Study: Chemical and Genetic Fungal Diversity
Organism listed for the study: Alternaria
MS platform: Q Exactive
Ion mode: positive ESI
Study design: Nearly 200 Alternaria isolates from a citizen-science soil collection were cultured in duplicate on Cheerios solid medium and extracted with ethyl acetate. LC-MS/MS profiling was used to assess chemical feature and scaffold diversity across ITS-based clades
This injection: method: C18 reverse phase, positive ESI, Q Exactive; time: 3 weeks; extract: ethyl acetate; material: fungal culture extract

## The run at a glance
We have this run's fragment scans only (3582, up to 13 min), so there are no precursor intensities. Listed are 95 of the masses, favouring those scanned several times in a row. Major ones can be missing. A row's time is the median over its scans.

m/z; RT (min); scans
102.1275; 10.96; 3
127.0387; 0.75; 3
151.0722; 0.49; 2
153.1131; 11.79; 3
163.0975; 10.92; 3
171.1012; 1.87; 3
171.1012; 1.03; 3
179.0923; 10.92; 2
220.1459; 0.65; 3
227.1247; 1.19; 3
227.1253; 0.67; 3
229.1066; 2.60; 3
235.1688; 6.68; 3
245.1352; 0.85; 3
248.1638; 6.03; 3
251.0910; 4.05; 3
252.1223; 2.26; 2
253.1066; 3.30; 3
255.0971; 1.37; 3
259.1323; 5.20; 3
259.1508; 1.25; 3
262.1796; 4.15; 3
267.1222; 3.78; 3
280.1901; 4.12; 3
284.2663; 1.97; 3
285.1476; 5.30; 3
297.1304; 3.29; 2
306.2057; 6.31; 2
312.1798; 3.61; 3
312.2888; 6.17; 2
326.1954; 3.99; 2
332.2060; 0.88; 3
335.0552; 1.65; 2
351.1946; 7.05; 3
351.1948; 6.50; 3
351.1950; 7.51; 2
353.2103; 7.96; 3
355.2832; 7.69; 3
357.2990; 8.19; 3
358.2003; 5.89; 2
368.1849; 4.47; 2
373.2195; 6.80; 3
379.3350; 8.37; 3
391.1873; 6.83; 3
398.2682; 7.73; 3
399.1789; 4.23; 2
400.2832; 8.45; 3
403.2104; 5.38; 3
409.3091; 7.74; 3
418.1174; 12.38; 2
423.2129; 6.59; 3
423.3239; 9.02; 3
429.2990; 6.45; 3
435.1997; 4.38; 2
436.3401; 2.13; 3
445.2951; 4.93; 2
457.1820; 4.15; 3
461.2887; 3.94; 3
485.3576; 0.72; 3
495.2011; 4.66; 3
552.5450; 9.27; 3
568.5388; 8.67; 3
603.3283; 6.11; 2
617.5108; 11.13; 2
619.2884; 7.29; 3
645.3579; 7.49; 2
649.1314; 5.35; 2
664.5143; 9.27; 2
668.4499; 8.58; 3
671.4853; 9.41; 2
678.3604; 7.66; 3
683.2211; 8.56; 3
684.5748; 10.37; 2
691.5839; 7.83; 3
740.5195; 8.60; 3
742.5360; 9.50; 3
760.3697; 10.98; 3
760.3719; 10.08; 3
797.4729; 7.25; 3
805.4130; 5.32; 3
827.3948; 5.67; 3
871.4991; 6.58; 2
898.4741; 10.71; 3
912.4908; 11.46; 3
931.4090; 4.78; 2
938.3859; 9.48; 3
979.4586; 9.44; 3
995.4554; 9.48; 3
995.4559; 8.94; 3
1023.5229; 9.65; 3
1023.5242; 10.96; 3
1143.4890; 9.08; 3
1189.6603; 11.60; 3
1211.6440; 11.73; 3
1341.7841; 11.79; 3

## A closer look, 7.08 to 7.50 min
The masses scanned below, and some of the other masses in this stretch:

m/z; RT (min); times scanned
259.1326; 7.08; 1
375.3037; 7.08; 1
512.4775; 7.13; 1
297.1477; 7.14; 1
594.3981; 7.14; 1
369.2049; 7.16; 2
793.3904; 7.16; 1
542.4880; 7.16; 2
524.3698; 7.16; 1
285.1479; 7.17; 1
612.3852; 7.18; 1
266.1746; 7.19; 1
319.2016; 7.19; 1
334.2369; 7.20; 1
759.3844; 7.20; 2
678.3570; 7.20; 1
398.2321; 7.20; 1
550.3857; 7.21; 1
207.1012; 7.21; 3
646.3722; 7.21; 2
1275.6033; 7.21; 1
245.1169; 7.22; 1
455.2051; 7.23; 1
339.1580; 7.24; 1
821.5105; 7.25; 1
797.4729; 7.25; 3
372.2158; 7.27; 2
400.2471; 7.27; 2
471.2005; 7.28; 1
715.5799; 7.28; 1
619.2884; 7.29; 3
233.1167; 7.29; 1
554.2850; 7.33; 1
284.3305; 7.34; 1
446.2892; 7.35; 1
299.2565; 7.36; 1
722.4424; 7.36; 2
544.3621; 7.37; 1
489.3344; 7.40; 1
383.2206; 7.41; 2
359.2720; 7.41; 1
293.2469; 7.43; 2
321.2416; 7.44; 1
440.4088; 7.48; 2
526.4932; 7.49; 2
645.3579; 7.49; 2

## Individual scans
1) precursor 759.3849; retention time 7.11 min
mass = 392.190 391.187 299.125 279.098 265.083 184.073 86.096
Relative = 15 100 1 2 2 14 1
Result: C46H56NaO8+; most likely C23H28O4 as [2M+Na]+. No structure assigned. This ion alone may not settle the call. Confidence 0.73.
Annotated peaks: 391.187 C23H28NaO4+

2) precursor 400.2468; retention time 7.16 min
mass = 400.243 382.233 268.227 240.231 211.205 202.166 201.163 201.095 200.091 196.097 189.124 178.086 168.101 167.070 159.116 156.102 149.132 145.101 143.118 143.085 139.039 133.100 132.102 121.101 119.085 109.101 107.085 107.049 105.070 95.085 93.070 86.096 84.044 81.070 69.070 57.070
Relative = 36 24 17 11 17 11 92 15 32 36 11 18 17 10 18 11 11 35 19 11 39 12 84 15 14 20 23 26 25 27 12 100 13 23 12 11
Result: C24H34NO4+; most likely C24H33NO4 as [M+H]+. No structure assigned. Confidence 0.80.
Annotated peaks: 57.070 C4H9+ | 69.070 C5H9+ | 81.070 C6H9+ | 84.044 C4H6NO+ | 86.096 C5H12N+ | 93.070 C7H9+ | 95.085 C7H11+ | 105.070 C8H9+ | 107.049 C7H7O+ | 107.085 C8H11+ | 109.101 C8H13+ | 119.085 C9H11+ | 121.101 C9H13+ | 132.102 C6H14NO2+ | 133.100 C10H13+ | 139.039 C7H7O3+ | 143.085 C11H11+ | 145.101 C11H13+ | 149.132 C11H17+ | 156.102 C8H14NO2+ | 159.116 C12H15+ | 167.070 C9H11O3+ | 168.101 C9H14NO2+ | 178.086 C10H12NO2+ | 196.097 C10H14NO3+ | 200.091 C9H14NO4+ | 201.163 C15H21+ | 211.205 C14H27O+ | 268.227 C16H30NO2+ | 400.243 C24H34NO4+ precursor
Chance of each structure for C24H33NO4 [M+H]+: Altersetin, CC=CC=CC1C=CC2CC(C)CCC2C1(C)C(O)=C1C(=O)NC(C(C)O)C1=O: 0.26 | CC=CC=CC1C=CC2CC(C)CCC2C1(C)C(O)=C1C(=O)C(CO)N(C)C1=O: 0.13 | other: 0.61

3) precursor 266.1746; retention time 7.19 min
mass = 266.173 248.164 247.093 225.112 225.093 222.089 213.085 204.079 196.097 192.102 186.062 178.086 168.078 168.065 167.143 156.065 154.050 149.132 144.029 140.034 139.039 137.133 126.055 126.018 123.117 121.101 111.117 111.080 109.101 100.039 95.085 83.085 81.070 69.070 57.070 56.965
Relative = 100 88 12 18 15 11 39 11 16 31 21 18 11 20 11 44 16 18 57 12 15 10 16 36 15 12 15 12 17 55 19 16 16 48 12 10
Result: C15H24NO3+; most likely C15H23NO3 as [M+H]+. No structure assigned. Confidence 0.78.
Annotated peaks: 57.070 C4H9+ | 69.070 C5H9+ | 81.070 C6H9+ | 83.085 C6H11+ | 95.085 C7H11+ | 100.039 C4H6NO2+ | 109.101 C8H13+ | 111.080 C7H11O+ | 111.117 C8H15+ | 121.101 C9H13+ | 123.117 C9H15+ | 126.018 C5H4NO3+ | 126.055 C6H8NO2+ | 137.133 C10H17+ | 139.039 C7H7O3+ | 140.034 C6H6NO3+ | 149.132 C11H17+ | 154.050 C7H8NO3+ | 156.065 C7H10NO3+ | 167.143 C11H19O+ | 168.065 C8H10NO3+ | 168.078 C9H12O3+• | 178.086 C10H12NO2+ | 192.102 C11H14NO2+ | 196.097 C10H14NO3+ | 248.164 C15H22NO2+ | 266.173 C15H24NO3+ precursor

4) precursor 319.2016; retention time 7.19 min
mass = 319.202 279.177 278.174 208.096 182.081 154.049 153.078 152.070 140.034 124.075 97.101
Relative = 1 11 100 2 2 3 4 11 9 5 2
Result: Candidate ion formulas, none certain: C18H27N2O3+, score 0.43. By mass alone: 152.070 C8H10NO2+, 140.034 C6H6NO3+, 124.075 C7H10NO+.

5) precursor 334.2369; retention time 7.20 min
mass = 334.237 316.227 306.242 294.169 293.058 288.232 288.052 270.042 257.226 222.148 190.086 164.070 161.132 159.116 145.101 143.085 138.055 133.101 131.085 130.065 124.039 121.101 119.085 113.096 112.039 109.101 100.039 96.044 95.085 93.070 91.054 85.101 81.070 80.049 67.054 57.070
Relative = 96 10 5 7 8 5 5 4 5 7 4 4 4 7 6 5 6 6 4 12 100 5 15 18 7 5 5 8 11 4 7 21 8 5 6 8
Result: Ion formula C20H32NO3+; adduct and structure open. Confidence 0.99.
Annotated peaks: 57.070 C4H9+ | 67.054 C5H7+ | 80.049 C5H6N+ | 81.070 C6H9+ | 85.101 C6H13+ | 91.054 C7H7+ | 93.070 C7H9+ | 95.085 C7H11+ | 96.044 C5H6NO+ | 100.039 C4H6NO2+ | 109.101 C8H13+ | 112.039 C5H6NO2+ | 113.096 C7H13O+ | 119.085 C9H11+ | 121.101 C9H13+ | 124.039 C6H6NO2+ | 130.065 C9H8N+ | 131.085 C10H11+ | 133.101 C10H13+ | 138.055 C7H8NO2+ | 143.085 C11H11+ | 145.101 C11H13+ | 159.116 C12H15+ | 164.070 C9H10NO2+ | 190.086 C11H12NO2+ | 222.148 C13H20NO2+ | 257.226 C19H29+ | 288.232 C19H30NO+ | 306.242 C19H32NO2+ | 316.227 C20H30NO2+ | 334.237 C20H32NO3+ precursor

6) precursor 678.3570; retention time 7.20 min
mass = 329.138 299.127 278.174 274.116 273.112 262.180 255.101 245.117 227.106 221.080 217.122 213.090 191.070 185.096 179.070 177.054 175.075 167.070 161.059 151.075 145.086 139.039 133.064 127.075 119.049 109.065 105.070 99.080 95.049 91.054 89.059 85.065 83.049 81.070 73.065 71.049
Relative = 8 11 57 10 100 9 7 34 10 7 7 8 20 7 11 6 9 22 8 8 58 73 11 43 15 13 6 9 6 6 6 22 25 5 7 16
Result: By mass alone: 145.086 C7H13O3+, 139.039 C7H7O3+, 127.075 C7H11O2+, 109.065 C7H9O+, 105.070 C8H9+, 99.080 C6H11O+, 95.049 C6H7O+, 91.054 C7H7+, 89.059 C4H9O2+, 85.065 C5H9O+, 83.049 C5H7O+, 81.070 C6H9+, 73.065 C4H9O+, 71.049 C4H7O+.

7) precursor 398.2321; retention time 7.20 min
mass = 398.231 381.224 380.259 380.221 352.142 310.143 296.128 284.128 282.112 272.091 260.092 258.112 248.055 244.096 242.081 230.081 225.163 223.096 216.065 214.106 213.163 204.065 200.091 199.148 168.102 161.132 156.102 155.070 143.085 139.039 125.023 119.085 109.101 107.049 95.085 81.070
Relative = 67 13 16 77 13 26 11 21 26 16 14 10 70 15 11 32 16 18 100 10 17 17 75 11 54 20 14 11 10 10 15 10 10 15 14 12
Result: C24H32NO4+; most likely C24H31NO4 as [M+H]+. No structure assigned. Confidence 0.95.
Annotated peaks: 81.070 C6H9+ | 95.085 C7H11+ | 107.049 C7H7O+ | 109.101 C8H13+ | 119.085 C9H11+ | 125.023 C6H5O3+ | 139.039 C7H7O3+ | 143.085 C11H11+ | 155.070 C8H11O3+ | 156.102 C8H14NO2+ | 161.132 C12H17+ | 168.102 C9H14NO2+ | 199.148 C15H19+ | 200.091 C9H14NO4+ | 204.065 C11H10NO3+ | 213.163 C16H21+ | 214.106 C10H16NO4+ | 216.065 C12H10NO3+ | 223.096 C12H15O4+ | 225.163 C17H21+ | 230.081 C13H12NO3+ | 242.081 C14H12NO3+ | 244.096 C14H14NO3+ | 258.112 C15H16NO3+ | 260.092 C14H14NO4+ | 272.091 C15H14NO4+ | 282.112 C17H16NO3+ | 284.128 C17H18NO3+ | 296.128 C18H18NO3+ | 310.143 C19H20NO3+ | 380.221 C24H30NO3+ | 398.231 C24H32NO4+ precursor

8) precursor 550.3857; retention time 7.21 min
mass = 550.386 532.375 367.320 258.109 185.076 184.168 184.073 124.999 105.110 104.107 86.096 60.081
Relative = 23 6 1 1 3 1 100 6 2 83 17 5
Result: [M+H]+ of LPC 20:1, C28H56NO7P (rule-based lipid annotation).
Annotated peaks: 60.081 C3H10N+ | 86.096 C5H12N+ | 104.107 C5H14NO+ | 124.999 C2H6O4P+ | 184.073 C5H15NO4P+ | 532.375 C28H55NO6P+ | 550.386 C28H57NO7P+ precursor

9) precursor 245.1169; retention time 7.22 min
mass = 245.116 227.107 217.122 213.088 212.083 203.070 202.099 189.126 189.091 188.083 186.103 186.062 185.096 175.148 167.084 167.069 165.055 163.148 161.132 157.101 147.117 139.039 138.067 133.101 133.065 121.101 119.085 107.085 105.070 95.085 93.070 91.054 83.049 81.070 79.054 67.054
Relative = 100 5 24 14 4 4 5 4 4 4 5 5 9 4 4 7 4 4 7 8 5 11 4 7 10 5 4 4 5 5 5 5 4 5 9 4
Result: Ion formula C15H17O3+; adduct and structure open. Confidence 0.99.
Annotated peaks: 67.054 C5H7+ | 79.054 C6H7+ | 81.070 C6H9+ | 83.049 C5H7O+ | 91.054 C7H7+ | 93.070 C7H9+ | 95.085 C7H11+ | 105.070 C8H9+ | 107.085 C8H11+ | 119.085 C9H11+ | 121.101 C9H13+ | 133.065 C9H9O+ | 133.101 C10H13+ | 138.067 C8H10O2+• | 139.039 C7H7O3+ | 147.117 C11H15+ | 157.101 C12H13+ | 161.132 C12H17+ | 165.055 C9H9O3+ | 167.069 C9H11O3+ | 167.084 C13H11+ | 185.096 C13H13O+ | 186.103 C13H14O+• | 188.083 C12H12O2+• | 189.091 C12H13O2+ | 189.126 C13H17O+ | 202.099 C13H14O2+• | 203.070 C12H11O3+ | 212.083 C14H12O2+• | 217.122 C14H17O2+ | 227.107 C15H15O2+ | 245.116 C15H17O3+ precursor

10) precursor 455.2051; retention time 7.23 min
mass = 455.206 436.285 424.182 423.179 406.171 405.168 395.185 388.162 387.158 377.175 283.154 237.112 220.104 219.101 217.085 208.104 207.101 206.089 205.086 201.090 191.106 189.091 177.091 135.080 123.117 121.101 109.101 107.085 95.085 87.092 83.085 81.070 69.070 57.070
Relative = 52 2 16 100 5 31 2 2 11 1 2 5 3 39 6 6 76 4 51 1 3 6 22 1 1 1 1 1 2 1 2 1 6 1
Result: C26H31O7+; most likely C26H30O7 as [M+H]+. No structure assigned. Confidence 0.80.
Annotated peaks: 69.070 C5H9+ | 177.091 C11H13O2+ | 189.091 C12H13O2+ | 205.086 C12H13O3+ | 207.101 C12H15O3+ | 217.085 C13H13O3+ | 219.101 C13H15O3+ | 237.112 C13H17O4+ | 387.158 C25H23O4+ | 405.168 C25H25O5+ | 423.179 C25H27O6+ | 455.206 C26H31O7+ precursor

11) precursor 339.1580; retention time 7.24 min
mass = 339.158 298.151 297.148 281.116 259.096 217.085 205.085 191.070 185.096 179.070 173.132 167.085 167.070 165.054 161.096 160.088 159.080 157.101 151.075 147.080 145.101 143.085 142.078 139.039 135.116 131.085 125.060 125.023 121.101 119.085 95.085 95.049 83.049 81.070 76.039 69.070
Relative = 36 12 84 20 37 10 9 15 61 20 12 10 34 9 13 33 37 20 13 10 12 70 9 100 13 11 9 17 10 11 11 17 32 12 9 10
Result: Tentative composition C21H23O4+. Confidence 0.63.
Annotated peaks: 69.070 C5H9+ | 81.070 C6H9+ | 83.049 C5H7O+ | 95.049 C6H7O+ | 95.085 C7H11+ | 119.085 C9H11+ | 121.101 C9H13+ | 125.023 C6H5O3+ | 125.060 C7H9O2+ | 131.085 C10H11+ | 135.116 C10H15+ | 139.039 C7H7O3+ | 143.085 C11H11+ | 145.101 C11H13+ | 147.080 C10H11O+ | 151.075 C9H11O2+ | 157.101 C12H13+ | 159.080 C11H11O+ | 160.088 C11H12O+• | 161.096 C11H13O+ | 165.054 C9H9O3+ | 167.070 C9H11O3+ | 167.085 C13H11+ | 173.132 C13H17+ | 179.070 C10H11O3+ | 185.096 C13H13O+ | 191.070 C11H11O3+ | 205.085 C12H13O3+ | 217.085 C13H13O3+ | 259.096 C15H15O4+ | 281.116 C18H17O3+ | 297.148 C19H21O3+ | 339.158 C21H23O4+ precursor

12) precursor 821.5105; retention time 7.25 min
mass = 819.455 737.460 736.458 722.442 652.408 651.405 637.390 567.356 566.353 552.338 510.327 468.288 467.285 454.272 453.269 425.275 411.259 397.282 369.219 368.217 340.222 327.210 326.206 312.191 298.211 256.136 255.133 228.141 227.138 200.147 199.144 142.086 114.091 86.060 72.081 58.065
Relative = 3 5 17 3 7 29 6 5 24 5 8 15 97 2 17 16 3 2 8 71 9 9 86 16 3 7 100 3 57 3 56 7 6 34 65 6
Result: By mass alone: 142.086 C7H12NO2+, 114.091 C6H12NO+, 86.060 C4H8NO+, 72.081 C4H10N+, 58.065 C3H8N+.

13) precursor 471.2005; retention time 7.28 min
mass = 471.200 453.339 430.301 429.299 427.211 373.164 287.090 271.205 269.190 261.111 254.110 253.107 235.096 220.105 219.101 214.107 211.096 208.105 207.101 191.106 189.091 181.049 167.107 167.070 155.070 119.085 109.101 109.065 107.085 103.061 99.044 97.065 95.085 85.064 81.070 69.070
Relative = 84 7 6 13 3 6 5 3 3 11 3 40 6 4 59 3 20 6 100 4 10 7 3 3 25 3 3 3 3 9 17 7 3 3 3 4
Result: C26H31O8+; most likely C26H30O8 as [M+H]+. No structure assigned. Confidence 0.88.
Annotated peaks: 69.070 C5H9+ | 97.065 C6H9O+ | 99.044 C5H7O2+ | 155.070 C8H11O3+ | 181.049 C9H9O4+ | 189.091 C12H13O2+ | 191.106 C12H15O2+ | 207.101 C12H15O3+ | 211.096 C11H15O4+ | 219.101 C13H15O3+ | 235.096 C13H15O4+ | 253.107 C13H17O5+ | 261.111 C15H17O4+ | 287.090 C16H15O5+ | 373.164 C21H25O6+ | 471.200 C26H31O8+ precursor

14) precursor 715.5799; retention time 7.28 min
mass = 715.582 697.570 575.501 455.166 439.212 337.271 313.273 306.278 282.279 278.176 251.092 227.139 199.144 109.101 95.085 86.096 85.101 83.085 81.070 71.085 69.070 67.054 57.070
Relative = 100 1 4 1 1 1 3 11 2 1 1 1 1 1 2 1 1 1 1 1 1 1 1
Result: Candidate ion formulas, none certain: C40H79N2O8+, score 0.85. The first would be C40H78N2O8 as [M+H]+. If C40H79N2O8+: fragment formulas: 697.570 C40H77N2O7+, 575.501 C37H67O4+, 313.273 C19H37O3+, 306.278 C20H36NO+, 282.279 C18H36NO+, 227.139 C11H19N2O3+, 199.144 C10H19N2O2+, 109.101 C8H13+, 95.085 C7H11+, 86.096 C5H12N+, 85.101 C6H13+, 83.085 C6H11+, 81.070 C6H9+, 71.085 C5H11+, 69.070 C5H9+, 67.054 C5H7+, 57.070 C4H9+. Mass differences fit H2O to 697.570.

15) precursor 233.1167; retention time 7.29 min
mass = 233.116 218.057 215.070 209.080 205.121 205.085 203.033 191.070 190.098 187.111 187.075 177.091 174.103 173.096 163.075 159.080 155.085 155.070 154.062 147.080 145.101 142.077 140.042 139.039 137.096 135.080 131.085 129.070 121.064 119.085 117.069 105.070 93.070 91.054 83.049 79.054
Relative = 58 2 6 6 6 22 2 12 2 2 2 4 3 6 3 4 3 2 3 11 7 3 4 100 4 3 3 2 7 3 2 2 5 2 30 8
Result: Ion formula C14H17O3+; adduct and structure open. Confidence 1.00.
Annotated peaks: 79.054 C6H7+ | 83.049 C5H7O+ | 93.070 C7H9+ | 121.064 C8H9O+ | 139.039 C7H7O3+ | 145.101 C11H13+ | 147.080 C10H11O+ | 159.080 C11H11O+ | 173.096 C12H13O+ | 191.070 C11H11O3+ | 205.085 C12H13O3+ | 205.121 C13H17O2+ | 233.116 C14H17O3+ precursor

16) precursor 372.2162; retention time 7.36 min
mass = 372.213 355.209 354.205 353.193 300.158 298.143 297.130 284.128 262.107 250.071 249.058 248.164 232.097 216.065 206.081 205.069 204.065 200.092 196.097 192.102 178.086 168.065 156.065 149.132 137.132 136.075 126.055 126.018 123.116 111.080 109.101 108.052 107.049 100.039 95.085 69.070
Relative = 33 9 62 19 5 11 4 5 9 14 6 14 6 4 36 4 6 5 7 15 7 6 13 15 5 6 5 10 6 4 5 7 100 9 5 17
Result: Ion formula C22H30NO4+; adduct and structure open. Confidence 1.00.
Annotated peaks: 69.070 C5H9+ | 95.085 C7H11+ | 100.039 C4H6NO2+ | 107.049 C7H7O+ | 109.101 C8H13+ | 111.080 C7H11O+ | 123.116 C9H15+ | 126.018 C5H4NO3+ | 126.055 C6H8NO2+ | 136.075 C8H10NO+ | 137.132 C10H17+ | 149.132 C11H17+ | 156.065 C7H10NO3+ | 168.065 C8H10NO3+ | 178.086 C10H12NO2+ | 192.102 C11H14NO2+ | 196.097 C10H14NO3+ | 200.092 C9H14NO4+ | 204.065 C11H10NO3+ | 206.081 C11H12NO3+ | 216.065 C12H10NO3+ | 232.097 C13H14NO3+ | 248.164 C15H22NO2+ | 262.107 C14H16NO4+ | 284.128 C17H18NO3+ | 298.143 C18H20NO3+ | 300.158 C18H22NO3+ | 354.205 C22H28NO3+ | 372.213 C22H30NO4+ precursor

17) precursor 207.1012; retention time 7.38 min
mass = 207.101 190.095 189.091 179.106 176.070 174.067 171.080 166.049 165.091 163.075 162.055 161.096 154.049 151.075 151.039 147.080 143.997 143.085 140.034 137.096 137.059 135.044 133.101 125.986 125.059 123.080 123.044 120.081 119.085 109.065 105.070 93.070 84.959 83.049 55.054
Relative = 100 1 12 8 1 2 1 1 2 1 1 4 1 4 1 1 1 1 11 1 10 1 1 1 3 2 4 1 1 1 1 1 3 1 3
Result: Ion formula C12H15O3+; adduct and structure open. Confidence 0.99.
Annotated peaks: 55.054 C4H7+ | 83.049 C5H7O+ | 93.070 C7H9+ | 105.070 C8H9+ | 109.065 C7H9O+ | 119.085 C9H11+ | 123.044 C7H7O2+ | 123.080 C8H11O+ | 125.059 C7H9O2+ | 133.101 C10H13+ | 135.044 C8H7O2+ | 137.059 C8H9O2+ | 137.096 C9H13O+ | 143.085 C11H11+ | 147.080 C10H11O+ | 151.039 C8H7O3+ | 151.075 C9H11O2+ | 161.096 C11H13O+ | 163.075 C10H11O2+ | 165.091 C10H13O2+ | 171.080 C12H11O+ | 174.067 C11H10O2+• | 179.106 C11H15O2+ | 189.091 C12H13O2+ | 207.101 C12H15O3+ precursor

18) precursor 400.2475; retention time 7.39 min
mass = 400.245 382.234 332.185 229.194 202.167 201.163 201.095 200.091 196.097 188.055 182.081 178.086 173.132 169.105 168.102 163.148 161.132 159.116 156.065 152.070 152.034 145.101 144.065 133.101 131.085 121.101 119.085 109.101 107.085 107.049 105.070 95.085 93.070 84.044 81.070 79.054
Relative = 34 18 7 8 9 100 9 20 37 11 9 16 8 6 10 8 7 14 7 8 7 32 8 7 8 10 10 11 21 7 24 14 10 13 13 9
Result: Tentative: Altersetin (C24H33NO4, [M+H]+), CC=CC=CC1C=CC2CC(C)CCC2C1(C)C(O)=C1C(=O)C(C(C)O)N=C1O, or a close isomer. The isomer CC=CC=CC1C=CC2CC(C)CCC2C1(C)C(=O)c1c(O)[nH]c(C(C)O)c1O fits about as well.
Annotated peaks: 79.054 C6H7+ | 81.070 C6H9+ | 84.044 C4H6NO+ | 93.070 C7H9+ | 95.085 C7H11+ | 105.070 C8H9+ | 107.085 C8H11+ | 109.101 C8H13+ | 119.085 C9H11+ | 121.101 C9H13+ | 131.085 C10H11+ | 133.101 C10H13+ | 145.101 C11H13+ | 152.034 C7H6NO3+ | 152.070 C8H10NO2+ | 156.065 C7H10NO3+ | 159.116 C12H15+ | 161.132 C12H17+ | 163.148 C12H19+ | 173.132 C13H17+ | 178.086 C10H12NO2+ | 182.081 C9H12NO3+ | 196.097 C10H14NO3+ | 201.163 C15H21+ | 332.185 C19H26NO4+ | 400.245 C24H34NO4+ precursor

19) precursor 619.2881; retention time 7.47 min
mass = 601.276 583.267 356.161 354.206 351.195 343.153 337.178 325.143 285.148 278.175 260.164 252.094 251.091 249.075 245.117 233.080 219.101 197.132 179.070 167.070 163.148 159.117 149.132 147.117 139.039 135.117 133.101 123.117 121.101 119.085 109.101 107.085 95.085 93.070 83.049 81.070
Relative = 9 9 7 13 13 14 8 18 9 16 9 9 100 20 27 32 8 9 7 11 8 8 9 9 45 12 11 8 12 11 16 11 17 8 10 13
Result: By mass alone: 163.148 C12H19+, 159.117 C12H15+, 149.132 C11H17+, 147.117 C11H15+, 139.039 C7H7O3+, 135.117 C10H15+, 133.101 C10H13+, 123.117 C9H15+, 121.101 C9H13+, 119.085 C9H11+, 109.101 C8H13+, 107.085 C8H11+, 95.085 C7H11+, 93.070 C7H9+, 83.049 C5H7O+, 81.070 C6H9+.

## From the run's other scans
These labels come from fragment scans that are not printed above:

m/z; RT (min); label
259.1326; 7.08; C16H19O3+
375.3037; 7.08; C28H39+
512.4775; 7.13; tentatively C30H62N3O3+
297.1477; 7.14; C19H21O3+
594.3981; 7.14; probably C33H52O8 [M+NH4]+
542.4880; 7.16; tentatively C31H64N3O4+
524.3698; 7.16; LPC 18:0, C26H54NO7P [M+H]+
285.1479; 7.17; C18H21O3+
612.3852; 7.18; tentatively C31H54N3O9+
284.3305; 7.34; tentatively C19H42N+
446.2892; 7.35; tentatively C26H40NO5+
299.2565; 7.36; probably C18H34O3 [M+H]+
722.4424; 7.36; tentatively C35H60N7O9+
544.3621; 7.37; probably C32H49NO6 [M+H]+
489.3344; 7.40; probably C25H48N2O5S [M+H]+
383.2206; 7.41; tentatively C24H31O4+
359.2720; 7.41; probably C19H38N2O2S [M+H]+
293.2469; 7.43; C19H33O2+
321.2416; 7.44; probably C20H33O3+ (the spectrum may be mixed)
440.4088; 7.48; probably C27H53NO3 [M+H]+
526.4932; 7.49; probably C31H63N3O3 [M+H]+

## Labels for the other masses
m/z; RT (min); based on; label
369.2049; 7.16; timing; probably [M+H]+ of the molecule that gives 759.3844 (C23H28O4)
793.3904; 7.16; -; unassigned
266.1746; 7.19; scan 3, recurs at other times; probably C15H23NO3 [M+H]+ (perhaps background, or a peak's tail)
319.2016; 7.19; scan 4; unassigned
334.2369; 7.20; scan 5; C20H32NO3+
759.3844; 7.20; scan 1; probably C23H28O4 [2M+Na]+
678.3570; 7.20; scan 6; unassigned
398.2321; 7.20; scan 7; probably C24H31NO4 [M+H]+
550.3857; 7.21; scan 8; LPC 20:1, C28H56NO7P [M+H]+
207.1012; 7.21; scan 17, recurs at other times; C12H15O3+ (perhaps background, or a peak's tail)
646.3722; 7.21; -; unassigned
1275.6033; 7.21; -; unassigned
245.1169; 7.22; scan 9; C15H17O3+
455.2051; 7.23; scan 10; probably C26H30O7 [M+H]+
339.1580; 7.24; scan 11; tentatively C21H23O4+
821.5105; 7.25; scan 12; unassigned
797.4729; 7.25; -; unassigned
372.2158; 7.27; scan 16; C22H30NO4+
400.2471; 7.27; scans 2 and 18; tentatively Altersetin or an isomer, C24H33NO4 [M+H]+
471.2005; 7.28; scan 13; probably C26H30O8 [M+H]+
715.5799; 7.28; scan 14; unassigned
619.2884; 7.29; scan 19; unassigned
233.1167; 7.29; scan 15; C14H17O3+
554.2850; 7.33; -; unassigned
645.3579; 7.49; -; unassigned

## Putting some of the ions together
- At 7.20 min, 2 masses probably come from one molecule, C23H28O4: 759.3844 [2M+Na]+ and 369.2049 [M+H]+.